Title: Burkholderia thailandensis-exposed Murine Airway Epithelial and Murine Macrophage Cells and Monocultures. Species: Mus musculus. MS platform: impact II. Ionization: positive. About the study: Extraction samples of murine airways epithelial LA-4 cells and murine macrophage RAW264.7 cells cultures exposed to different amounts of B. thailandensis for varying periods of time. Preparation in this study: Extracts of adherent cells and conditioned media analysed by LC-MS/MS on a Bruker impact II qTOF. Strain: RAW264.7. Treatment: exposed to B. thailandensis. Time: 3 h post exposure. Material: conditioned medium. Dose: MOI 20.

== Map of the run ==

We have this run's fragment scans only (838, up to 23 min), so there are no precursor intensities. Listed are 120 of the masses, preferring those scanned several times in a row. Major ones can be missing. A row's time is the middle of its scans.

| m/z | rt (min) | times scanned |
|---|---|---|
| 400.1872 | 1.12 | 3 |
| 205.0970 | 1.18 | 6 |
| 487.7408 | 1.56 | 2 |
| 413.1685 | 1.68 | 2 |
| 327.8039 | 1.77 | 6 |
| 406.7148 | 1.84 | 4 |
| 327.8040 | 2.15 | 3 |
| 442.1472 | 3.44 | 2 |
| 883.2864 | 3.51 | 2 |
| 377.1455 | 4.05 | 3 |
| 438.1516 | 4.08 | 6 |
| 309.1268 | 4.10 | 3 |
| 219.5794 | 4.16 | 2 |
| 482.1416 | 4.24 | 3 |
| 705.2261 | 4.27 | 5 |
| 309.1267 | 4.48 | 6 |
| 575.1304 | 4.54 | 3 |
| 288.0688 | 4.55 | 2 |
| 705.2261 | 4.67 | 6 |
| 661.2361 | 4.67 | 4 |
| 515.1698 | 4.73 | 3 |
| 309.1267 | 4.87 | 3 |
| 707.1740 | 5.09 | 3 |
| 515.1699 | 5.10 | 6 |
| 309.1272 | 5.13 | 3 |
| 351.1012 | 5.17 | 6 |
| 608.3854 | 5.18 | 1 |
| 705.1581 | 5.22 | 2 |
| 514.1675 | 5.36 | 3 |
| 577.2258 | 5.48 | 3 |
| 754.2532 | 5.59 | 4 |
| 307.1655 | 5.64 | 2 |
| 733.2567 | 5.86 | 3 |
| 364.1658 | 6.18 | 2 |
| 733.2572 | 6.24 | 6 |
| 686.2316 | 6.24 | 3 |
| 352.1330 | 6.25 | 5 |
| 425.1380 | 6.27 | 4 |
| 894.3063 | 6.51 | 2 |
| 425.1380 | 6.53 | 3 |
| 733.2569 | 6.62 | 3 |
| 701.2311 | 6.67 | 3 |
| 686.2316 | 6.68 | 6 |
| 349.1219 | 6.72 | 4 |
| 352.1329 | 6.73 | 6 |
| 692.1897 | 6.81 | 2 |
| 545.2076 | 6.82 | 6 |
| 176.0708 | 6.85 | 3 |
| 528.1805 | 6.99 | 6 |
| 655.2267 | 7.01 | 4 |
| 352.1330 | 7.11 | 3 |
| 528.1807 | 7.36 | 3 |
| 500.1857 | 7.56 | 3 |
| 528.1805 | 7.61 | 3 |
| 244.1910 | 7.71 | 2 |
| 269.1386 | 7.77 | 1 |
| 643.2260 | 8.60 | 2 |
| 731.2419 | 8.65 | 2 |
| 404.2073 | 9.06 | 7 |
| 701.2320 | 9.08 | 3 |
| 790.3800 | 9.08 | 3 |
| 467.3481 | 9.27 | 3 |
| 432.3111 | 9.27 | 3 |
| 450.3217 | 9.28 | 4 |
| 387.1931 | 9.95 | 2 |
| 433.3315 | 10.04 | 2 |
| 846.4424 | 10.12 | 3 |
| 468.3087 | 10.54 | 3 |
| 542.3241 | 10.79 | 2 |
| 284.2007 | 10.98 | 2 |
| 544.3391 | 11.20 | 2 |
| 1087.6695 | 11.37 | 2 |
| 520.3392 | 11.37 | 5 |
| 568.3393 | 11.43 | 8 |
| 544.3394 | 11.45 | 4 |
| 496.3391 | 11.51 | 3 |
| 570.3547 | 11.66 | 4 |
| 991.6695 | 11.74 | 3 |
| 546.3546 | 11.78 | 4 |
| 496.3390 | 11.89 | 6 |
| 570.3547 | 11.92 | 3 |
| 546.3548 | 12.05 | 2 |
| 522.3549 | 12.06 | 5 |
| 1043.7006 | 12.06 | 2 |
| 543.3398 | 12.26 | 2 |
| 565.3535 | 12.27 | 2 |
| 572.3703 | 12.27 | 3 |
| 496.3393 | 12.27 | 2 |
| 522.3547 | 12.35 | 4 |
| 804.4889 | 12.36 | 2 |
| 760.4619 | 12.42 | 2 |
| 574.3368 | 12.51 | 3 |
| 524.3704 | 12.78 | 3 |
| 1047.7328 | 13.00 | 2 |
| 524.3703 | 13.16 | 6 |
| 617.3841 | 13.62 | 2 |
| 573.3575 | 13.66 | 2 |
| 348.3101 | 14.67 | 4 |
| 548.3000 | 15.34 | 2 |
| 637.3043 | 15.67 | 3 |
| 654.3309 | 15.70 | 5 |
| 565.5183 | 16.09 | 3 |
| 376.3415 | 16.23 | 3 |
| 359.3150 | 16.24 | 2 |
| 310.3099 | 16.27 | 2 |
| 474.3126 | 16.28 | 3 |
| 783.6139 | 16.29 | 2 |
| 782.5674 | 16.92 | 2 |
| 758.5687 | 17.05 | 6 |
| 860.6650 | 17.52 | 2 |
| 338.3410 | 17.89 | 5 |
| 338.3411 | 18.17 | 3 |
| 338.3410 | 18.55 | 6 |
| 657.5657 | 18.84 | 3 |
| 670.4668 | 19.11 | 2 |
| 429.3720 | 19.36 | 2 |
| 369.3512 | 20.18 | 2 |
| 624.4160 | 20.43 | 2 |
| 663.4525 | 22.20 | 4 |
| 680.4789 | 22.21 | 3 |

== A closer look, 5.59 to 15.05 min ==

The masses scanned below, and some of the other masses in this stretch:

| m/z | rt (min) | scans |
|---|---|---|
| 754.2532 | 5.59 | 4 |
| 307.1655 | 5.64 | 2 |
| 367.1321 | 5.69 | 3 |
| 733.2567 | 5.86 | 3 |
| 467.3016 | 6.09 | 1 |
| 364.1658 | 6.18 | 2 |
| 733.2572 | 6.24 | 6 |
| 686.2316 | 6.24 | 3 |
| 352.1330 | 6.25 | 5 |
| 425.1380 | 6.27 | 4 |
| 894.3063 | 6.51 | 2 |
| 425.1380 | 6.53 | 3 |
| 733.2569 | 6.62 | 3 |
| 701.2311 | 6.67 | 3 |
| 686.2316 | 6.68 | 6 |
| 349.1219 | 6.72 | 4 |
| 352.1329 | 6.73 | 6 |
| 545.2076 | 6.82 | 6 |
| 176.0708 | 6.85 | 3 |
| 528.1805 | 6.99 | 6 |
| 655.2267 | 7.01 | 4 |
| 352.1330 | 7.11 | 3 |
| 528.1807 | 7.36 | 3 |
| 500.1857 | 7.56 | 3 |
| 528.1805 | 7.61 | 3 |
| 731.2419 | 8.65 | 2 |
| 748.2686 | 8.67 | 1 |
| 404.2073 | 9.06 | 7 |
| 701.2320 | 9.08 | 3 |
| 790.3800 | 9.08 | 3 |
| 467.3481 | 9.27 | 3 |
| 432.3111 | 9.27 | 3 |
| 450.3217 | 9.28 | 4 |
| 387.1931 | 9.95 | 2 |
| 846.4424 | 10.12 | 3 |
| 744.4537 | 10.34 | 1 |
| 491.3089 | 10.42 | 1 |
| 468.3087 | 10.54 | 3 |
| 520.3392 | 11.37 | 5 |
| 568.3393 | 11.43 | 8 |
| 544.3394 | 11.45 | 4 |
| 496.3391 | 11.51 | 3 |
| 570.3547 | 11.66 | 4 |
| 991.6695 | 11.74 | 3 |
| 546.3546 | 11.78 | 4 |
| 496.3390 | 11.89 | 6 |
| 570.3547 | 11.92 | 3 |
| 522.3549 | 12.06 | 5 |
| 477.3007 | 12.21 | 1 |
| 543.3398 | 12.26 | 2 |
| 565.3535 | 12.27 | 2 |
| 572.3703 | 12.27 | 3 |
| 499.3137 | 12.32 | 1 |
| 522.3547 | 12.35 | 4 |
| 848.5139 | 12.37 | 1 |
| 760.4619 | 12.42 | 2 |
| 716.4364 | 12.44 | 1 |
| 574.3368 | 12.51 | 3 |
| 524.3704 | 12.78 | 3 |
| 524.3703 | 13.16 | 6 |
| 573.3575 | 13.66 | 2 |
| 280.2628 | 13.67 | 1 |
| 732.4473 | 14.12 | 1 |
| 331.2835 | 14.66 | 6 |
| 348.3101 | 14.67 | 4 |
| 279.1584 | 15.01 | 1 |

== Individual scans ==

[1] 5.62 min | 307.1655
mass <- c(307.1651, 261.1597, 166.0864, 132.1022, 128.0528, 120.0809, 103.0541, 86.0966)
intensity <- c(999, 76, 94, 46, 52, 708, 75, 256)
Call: C16H23N2O4+; most likely C16H22N2O4 as [M+H]+. No structure assigned. Estimated probability 0.91.
Peak formulas, by exact mass:
86.0966: C5H12N+
103.0541: C8H7+
120.0809: C8H10N+
132.1022: C6H14NO2+
166.0864: C9H12NO2+
261.1597: C15H21N2O2+ loss of CH2O2
307.1651: precursor

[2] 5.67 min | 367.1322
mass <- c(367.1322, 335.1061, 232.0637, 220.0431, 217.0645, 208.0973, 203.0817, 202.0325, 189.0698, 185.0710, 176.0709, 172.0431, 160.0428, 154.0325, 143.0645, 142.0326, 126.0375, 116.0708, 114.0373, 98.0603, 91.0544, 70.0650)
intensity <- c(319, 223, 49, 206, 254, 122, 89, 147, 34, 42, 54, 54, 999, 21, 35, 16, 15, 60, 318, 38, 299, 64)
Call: Tentative composition C17H23N2O5S+. Estimated probability 0.64.
Peak formulas, by exact mass:
70.0650: C4H8N+
91.0544: C7H7+
114.0373: C5H8NS+
116.0708: C5H10NO2+
160.0428: C6H10NO2S+
172.0431: C7H10NO2S+
176.0709: C10H10NO2+
185.0710: C11H9N2O+
202.0325: C11H8NOS+
203.0817: C11H11N2O2+
208.0973: C11H14NO3+
220.0431: C11H10NO2S+
232.0637: C9H14NO4S+
335.1061: C16H19N2O4S+ loss of CH4O
367.1322: precursor

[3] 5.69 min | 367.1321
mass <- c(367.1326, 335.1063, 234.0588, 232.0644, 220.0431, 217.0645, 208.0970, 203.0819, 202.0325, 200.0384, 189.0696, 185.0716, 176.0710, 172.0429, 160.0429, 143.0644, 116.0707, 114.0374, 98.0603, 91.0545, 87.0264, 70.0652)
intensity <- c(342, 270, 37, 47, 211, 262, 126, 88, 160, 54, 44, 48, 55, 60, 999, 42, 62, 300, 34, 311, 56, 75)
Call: Tentative composition C17H23N2O5S+. Estimated probability 0.64.
Peak formulas, by exact mass:
70.0652: C4H8N+
87.0264: C4H7S+
91.0545: C7H7+
114.0374: C5H8NS+
116.0707: C5H10NO2+
143.0644: C6H11N2S+
160.0429: C6H10NO2S+
172.0429: C7H10NO2S+
176.0710: C10H10NO2+
185.0716: C11H9N2O+
200.0384: C8H10NO3S+
202.0325: C11H8NOS+
203.0819: C11H11N2O2+
208.0970: C11H14NO3+
220.0431: C11H10NO2S+
232.0644: C9H14NO4S+
335.1063: C16H19N2O4S+ loss of CH4O
367.1326: precursor

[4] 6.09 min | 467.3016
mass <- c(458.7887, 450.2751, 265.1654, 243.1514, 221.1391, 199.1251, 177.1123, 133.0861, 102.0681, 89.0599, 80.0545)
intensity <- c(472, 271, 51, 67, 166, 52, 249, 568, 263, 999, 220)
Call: Losses from the precursor: NH3 to 450.2751. Small ions: 133.0861 C6H13O3+, 89.0599 C4H9O2+. Commonly read as 133.0861 (polyethylene glycol unit), 89.0599 (polyethylene glycol unit), though other structures fit. Formula: undetermined. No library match.

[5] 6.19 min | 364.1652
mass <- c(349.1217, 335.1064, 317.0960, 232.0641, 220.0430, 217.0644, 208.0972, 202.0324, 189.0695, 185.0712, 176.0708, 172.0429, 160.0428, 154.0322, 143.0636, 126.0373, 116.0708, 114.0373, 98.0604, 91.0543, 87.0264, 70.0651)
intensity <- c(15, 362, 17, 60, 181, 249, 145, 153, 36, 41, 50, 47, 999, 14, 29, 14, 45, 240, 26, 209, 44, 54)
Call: Composition C21H22N3O3+; not identified further. A better scan would help confirm this. Much of the strong signal is not assigned to this ion.

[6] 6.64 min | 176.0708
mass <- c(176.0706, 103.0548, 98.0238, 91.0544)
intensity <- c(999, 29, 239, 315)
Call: C10H10NO2+; most likely C10H9NO2 as [M+H]+. No structure assigned. Estimated probability 1.00.
Possible structures for C10H9NO2 [M+H]+ (probability):
2-benzyl-1,3-oxazol-4-ol, Oc1coc(Cc2ccccc2)n1 14%
5-benzyl-1,2-oxazol-3-one, O=c1cc(Cc2ccccc2)o[nH]1 6%
something else 80%
Peak formulas, by exact mass:
91.0544: C7H7+ loss of C3H3NO2
98.0238: C4H4NO2+ loss of C6H6
103.0548: C8H7+ loss of C2H3NO2
176.0706: precursor

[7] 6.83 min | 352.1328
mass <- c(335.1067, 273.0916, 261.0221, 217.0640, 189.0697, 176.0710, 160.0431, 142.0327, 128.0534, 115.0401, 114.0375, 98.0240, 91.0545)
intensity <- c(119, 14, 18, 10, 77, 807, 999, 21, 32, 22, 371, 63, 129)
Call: C16H18N2O4S, seen as [M+NH4]+. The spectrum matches Penicillin G, CC1(C)SC2C(NC(=O)Cc3ccccc3)C(=O)N2C1C(=O)O (MSI level 2).
Peak formulas, by exact mass:
91.0545: C7H7+ benzyl/tropylium
98.0240: C4H4NO2+
114.0375: C5H8NS+
160.0431: C6H10NO2S+
176.0710: C10H10NO2+

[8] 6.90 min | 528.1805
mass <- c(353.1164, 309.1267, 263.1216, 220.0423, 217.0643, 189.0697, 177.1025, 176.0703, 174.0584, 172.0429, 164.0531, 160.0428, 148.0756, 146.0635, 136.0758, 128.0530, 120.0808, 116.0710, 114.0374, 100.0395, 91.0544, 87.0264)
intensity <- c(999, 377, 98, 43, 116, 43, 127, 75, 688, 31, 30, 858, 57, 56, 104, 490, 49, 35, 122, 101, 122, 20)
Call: C26H30N3O7S+; most likely C26H29N3O7S as [M+H]+. No structure assigned. Estimated probability 0.95.
Possible structures for C26H29N3O7S [M+H]+ (probability):
CC1(C)SC(C(NC(=O)Cc2ccccc2)C(=O)O)N(C(=O)CNC(=O)Cc2ccccc2)C1C(=O)O 19%
something else 81%
Peak formulas, by exact mass:
91.0544: C7H7+
100.0395: C4H6NO2+
114.0374: C5H8NS+
120.0808: C8H10N+
128.0530: C6H10NS+
136.0758: C8H10NO+
146.0635: C6H12NOS+
148.0756: C9H10NO+
160.0428: C6H10NO2S+
174.0584: C7H12NO2S+
176.0703: C10H10NO2+
177.1025: C10H13N2O+
220.0423: C11H10NO2S+
263.1216: C14H19N2OS+

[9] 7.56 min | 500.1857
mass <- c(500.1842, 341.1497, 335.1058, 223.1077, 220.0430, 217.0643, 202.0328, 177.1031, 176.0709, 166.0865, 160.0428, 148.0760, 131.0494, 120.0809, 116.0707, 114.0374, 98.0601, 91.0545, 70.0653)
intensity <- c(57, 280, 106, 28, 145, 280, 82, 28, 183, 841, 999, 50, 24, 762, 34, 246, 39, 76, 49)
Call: C25H30N3O6S+; most likely C25H29N3O6S as [M+H]+. No structure assigned. Estimated probability 0.98.
Possible structures for C25H29N3O6S [M+H]+ (probability):
CC1(C)SC(C(NC(=O)Cc2ccccc2)C(=O)NC(Cc2ccccc2)C(=O)O)NC1C(=O)O (in silico) 23%
something else 77%
Peak formulas, by exact mass:
70.0653: C4H8N+
91.0545: C7H7+
114.0374: C5H8NS+
120.0809: C8H10N+
148.0760: C9H10NO+
160.0428: C6H10NO2S+
166.0865: C9H12NO2+
176.0709: C10H10NO2+
202.0328: C11H8NOS+
220.0430: C11H10NO2S+
341.1497: C19H21N2O4+
500.1842: precursor

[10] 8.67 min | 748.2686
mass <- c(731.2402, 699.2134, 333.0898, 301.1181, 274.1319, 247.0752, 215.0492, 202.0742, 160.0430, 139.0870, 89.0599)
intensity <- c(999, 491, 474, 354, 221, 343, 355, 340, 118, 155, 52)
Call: Losses from the precursor: NH3 to 731.2402. Small ions: 139.0870 C7H11N2O+, 89.0599 C4H9O2+. Formula candidates: C36H41F3N3O11+ 0.08. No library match.

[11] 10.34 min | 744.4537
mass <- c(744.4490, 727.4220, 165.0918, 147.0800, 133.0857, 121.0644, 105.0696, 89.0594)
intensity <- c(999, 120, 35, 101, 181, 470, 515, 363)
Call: C38H66NO13+; most likely C38H62O13 as [M+NH4]+. No structure assigned. A better scan would help confirm this. Estimated probability 0.82.
Peak formulas, by exact mass:
89.0594: C4H9O2+
105.0696: C8H9+
121.0644: C8H9O+
133.0857: C6H13O3+
147.0800: C10H11O+
165.0918: C10H13O2+
727.4220: C38H63O13+ loss of NH3
744.4490: precursor

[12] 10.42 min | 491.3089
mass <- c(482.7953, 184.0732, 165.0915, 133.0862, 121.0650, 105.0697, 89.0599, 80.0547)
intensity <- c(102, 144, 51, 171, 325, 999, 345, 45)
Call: Small ions: 133.0862 C6H13O3+, 121.0650 C8H9O+, 105.0697 C8H9+, 89.0599 C4H9O2+. Commonly read as 133.0862 (polyethylene glycol unit), 89.0599 (polyethylene glycol unit), though other structures fit. Formula candidates: C27H43N2O6+ 0.09. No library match.

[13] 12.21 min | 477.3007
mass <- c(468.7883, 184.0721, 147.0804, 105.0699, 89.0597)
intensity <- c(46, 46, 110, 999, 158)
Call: Small ions: 105.0699 C8H9+, 89.0597 C4H9O2+. Commonly read as 89.0597 (polyethylene glycol unit), though other structures fit. Formula candidates: C31H41O4+ 0.35. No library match.

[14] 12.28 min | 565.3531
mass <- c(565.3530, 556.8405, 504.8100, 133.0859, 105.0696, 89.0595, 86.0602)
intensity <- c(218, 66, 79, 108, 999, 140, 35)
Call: Small ions: 105.0696 C8H9+, 89.0595 C4H9O2+. Formula: undetermined. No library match.

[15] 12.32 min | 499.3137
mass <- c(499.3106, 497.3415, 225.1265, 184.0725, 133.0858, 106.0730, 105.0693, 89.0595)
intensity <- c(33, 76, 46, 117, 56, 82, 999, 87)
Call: Small ions: 105.0693 C8H9+, 89.0595 C4H9O2+. Formula candidates: C22H48N2O8P+ 0.23. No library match.

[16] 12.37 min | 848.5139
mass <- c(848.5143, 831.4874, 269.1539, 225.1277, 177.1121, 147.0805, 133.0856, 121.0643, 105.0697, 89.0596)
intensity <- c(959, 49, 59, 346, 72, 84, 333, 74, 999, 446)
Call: C46H74NO13+; most likely C46H70O13 as [M+NH4]+. No structure assigned. Estimated probability 0.71.
Possible structures for C46H70O13 [M+NH4]+ (probability):
CC(OCCOCCOCCOCCOCCOCCOCCOCCOCCOCCOCCOCCOc1ccc(C(C)c2ccccc2)cc1)c1ccccc1 (in silico) 11%
something else 89%
Peak formulas, by exact mass:
105.0697: C8H9+
121.0643: C8H9O+
147.0805: C10H11O+
225.1277: C16H17O+
269.1539: C18H21O2+
831.4874: C46H71O13+ loss of NH3
848.5143: precursor

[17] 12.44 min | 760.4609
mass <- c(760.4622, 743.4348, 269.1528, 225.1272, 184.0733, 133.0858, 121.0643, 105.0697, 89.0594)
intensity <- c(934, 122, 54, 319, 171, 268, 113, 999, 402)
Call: Losses from the precursor: NH3 to 743.4348. Small ions: 105.0697 C8H9+, 89.0594 C4H9O2+. Commonly read as 89.0594 (polyethylene glycol unit), though other structures fit. Formula: undetermined. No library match.

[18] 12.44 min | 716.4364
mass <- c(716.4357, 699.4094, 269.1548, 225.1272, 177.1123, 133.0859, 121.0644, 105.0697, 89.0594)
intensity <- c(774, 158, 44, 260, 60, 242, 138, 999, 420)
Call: Tentative composition C40H62NO10+. Estimated probability 0.57.
Peak formulas, by exact mass:
105.0697: C8H9+
121.0644: C8H9O+
225.1272: C16H17O+
269.1548: C18H21O2+
699.4094: C40H59O10+ loss of NH3
716.4357: precursor

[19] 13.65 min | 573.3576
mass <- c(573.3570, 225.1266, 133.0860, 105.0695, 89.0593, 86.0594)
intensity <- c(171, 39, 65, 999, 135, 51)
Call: Small ions: 133.0860 C6H13O3+, 105.0695 C8H9+, 89.0593 C4H9O2+, 86.0594 C4H8NO+. Formula: undetermined. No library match.

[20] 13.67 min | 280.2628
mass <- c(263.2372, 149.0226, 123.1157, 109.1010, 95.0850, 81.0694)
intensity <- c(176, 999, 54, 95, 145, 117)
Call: Composition C18H34NO+; not identified further. A better scan would help confirm this. Much of the strong signal is not assigned to this ion.

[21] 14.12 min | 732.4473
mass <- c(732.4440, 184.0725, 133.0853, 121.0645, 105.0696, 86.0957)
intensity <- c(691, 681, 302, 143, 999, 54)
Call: Small ions: 105.0696 C8H9+, 86.0957 C5H12N+. Formula candidates: C44H62NO8+ 0.19. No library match.

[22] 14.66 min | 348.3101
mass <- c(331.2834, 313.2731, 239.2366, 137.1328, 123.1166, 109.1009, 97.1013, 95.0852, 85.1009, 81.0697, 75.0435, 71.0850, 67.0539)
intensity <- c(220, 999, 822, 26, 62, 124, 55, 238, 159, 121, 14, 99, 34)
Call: [M+NH4]+ of MG 16:0, C19H38O4; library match, given at the level the spectrum supports. Branching and the place of the chain on the backbone are not determined.
Peak formulas, by exact mass:
71.0850: C5H11+
75.0435: C3H7O2+
81.0697: C6H9+
85.1009: C6H13+
95.0852: C7H11+
97.1013: C7H13+
109.1009: C8H13+
123.1166: C9H15+
137.1328: C10H17+
239.2366: C16H31O+
313.2731: C19H37O3+ loss of H2O + NH3
331.2834: C19H39O4+ loss of NH3

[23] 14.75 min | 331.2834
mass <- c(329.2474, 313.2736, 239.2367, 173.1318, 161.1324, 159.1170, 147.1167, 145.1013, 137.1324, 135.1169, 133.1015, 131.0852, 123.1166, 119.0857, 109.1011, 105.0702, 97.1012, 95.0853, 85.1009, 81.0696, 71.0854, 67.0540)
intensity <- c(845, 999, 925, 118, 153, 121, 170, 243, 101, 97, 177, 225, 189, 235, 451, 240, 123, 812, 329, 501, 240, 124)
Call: Comes out with scan 22, and together they fit one molecule, C19H38O4, as [M+NH4]+ there and [M+H]+ here. Tentatively the lipid MG 16:0 (C19H38O4, [M+H]+). Estimated probability 0.64.
Peak formulas, by exact mass:
67.0540: C5H7+
71.0854: C5H11+
81.0696: C6H9+
85.1009: C6H13+
95.0853: C7H11+
97.1012: C7H13+
105.0702: C8H9+
109.1011: C8H13+
119.0857: C9H11+
123.1166: C9H15+
131.0852: C10H11+
133.1015: C10H13+
135.1169: C10H15+
137.1324: C10H17+
145.1013: C11H13+
147.1167: C11H15+
159.1170: C12H15+
161.1324: C12H17+
173.1318: C13H17+
239.2367: C16H31O+ loss of C3H8O3
313.2736: C19H37O3+ loss of H2O

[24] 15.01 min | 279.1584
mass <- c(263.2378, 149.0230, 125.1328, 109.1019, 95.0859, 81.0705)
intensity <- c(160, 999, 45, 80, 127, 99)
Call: Tentatively Dibutyl phthalate, CCCCOC(=O)c1ccccc1C(=O)OCCCC or a related isomer (C16H22O4, [M+H]+). Estimated probability 0.66.
Peak formulas, by exact mass:
81.0705: C6H9+
95.0859: C7H11+
109.1019: C8H13+
125.1328: C9H17+
149.0230: C8H5O3+

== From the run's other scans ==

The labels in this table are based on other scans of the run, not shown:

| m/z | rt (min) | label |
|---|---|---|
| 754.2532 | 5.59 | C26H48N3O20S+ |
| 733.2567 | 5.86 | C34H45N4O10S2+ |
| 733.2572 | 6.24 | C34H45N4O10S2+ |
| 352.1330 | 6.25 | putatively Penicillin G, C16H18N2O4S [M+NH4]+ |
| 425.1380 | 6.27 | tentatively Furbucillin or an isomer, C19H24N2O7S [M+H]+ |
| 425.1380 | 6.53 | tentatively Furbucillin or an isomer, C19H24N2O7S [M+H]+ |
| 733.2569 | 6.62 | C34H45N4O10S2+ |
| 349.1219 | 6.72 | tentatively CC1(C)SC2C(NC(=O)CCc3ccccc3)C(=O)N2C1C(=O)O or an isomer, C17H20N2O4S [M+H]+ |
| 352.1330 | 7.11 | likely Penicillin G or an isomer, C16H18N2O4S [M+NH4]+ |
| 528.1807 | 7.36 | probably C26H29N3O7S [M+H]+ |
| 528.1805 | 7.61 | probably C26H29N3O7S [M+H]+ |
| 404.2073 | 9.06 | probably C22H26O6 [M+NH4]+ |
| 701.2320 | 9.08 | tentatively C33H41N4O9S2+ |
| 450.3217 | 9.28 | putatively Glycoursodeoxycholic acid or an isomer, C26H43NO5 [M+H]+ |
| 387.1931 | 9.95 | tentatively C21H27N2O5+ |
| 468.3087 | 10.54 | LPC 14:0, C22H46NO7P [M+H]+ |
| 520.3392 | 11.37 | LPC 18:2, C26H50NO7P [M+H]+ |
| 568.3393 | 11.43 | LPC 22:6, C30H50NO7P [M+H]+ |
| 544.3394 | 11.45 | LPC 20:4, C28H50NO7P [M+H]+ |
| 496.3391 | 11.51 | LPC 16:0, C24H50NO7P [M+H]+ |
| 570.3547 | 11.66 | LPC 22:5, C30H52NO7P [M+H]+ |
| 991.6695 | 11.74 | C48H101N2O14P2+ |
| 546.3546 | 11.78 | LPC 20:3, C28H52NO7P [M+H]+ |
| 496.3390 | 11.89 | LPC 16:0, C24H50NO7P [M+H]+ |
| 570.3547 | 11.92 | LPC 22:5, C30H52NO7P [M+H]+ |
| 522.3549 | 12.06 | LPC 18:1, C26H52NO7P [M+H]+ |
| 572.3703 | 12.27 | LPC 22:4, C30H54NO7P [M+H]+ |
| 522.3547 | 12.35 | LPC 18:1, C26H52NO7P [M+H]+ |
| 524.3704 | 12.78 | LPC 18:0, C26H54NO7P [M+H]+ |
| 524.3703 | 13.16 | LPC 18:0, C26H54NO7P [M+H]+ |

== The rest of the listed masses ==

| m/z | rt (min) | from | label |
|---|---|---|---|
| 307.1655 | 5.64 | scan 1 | probably C16H22N2O4 [M+H]+ |
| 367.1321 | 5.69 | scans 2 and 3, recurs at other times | tentatively C17H23N2O5S+ (perhaps background, or a peak's tail) |
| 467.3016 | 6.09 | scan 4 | unknown |
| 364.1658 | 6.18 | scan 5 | probably C21H22N3O3+ (the spectrum may be mixed) |
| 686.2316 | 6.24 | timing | probably [2M+NH4]+ of the molecule that gives 352.1330 (putatively Penicillin G) |
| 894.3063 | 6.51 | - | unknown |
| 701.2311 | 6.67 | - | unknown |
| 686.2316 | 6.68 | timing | probably [2M+NH4]+ of the molecule that gives 352.1329 (putatively Penicillin G) |
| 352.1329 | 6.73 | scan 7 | putatively Penicillin G, C16H18N2O4S [M+NH4]+ |
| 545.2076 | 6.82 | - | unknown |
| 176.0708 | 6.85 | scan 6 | probably C10H9NO2 [M+H]+ |
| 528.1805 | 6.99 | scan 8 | probably C26H29N3O7S [M+H]+ |
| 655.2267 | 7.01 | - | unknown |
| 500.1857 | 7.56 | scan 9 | probably C25H29N3O6S [M+H]+ |
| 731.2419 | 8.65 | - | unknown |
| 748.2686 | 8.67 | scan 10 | unknown |
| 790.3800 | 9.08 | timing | probably [2M+NH4]+ of the molecule that gives 404.2073 (C22H26O6) |
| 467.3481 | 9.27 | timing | probably [M+NH4]+ of the molecule that gives 450.3217 (putatively Glycoursodeoxycholic acid or an isomer) |
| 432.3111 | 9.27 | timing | probably [M+H-H2O]+ of the molecule that gives 450.3217 (putatively Glycoursodeoxycholic acid or an isomer) |
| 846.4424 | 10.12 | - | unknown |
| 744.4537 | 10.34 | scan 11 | probably C38H62O13 [M+NH4]+ |
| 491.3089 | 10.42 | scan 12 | unknown |
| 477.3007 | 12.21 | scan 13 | unknown |
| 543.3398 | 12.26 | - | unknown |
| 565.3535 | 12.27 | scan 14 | unknown |
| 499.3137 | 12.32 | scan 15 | unknown |
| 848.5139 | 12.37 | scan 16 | probably C46H70O13 [M+NH4]+ |
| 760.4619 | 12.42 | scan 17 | unknown |
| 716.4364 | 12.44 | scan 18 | tentatively C40H62NO10+ |
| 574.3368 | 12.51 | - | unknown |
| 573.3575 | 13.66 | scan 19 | unknown |
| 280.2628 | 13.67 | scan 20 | probably C18H34NO+ (the spectrum may be mixed) |
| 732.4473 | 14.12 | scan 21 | unknown |
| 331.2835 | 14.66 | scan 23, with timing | probably [M+H]+ of the molecule that gives 348.3101 (putatively MG 16:0) |
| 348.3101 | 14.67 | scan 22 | putatively MG 16:0, C19H38O4 [M+NH4]+ |
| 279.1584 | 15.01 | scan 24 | tentatively Dibutyl phthalate or an isomer, C16H22O4 [M+H]+, usually a lab contaminant |

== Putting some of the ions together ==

- At 6.25 min, 2 masses probably come from one molecule, putatively Penicillin G (C16H18N2O4S): 352.1330 [M+NH4]+ and 686.2316 [2M+NH4]+.
- At 6.73 min, 2 masses probably come from one molecule, putatively Penicillin G (C16H18N2O4S): 352.1329 [M+NH4]+ and 686.2316 [2M+NH4]+.
- At 9.06 min, 2 masses probably come from one molecule, C22H26O6: 404.2073 [M+NH4]+ and 790.3800 [2M+NH4]+.
- At 9.28 min, 3 masses probably come from one molecule, putatively Glycoursodeoxycholic acid or an isomer (C26H43NO5): 450.3217 [M+H]+, 467.3481 [M+NH4]+ and 432.3111 [M+H-H2O]+.
- At 14.67 min, 2 masses probably come from one molecule, putatively MG 16:0 (C19H38O4): 348.3101 [M+NH4]+ and 331.2835 [M+H]+.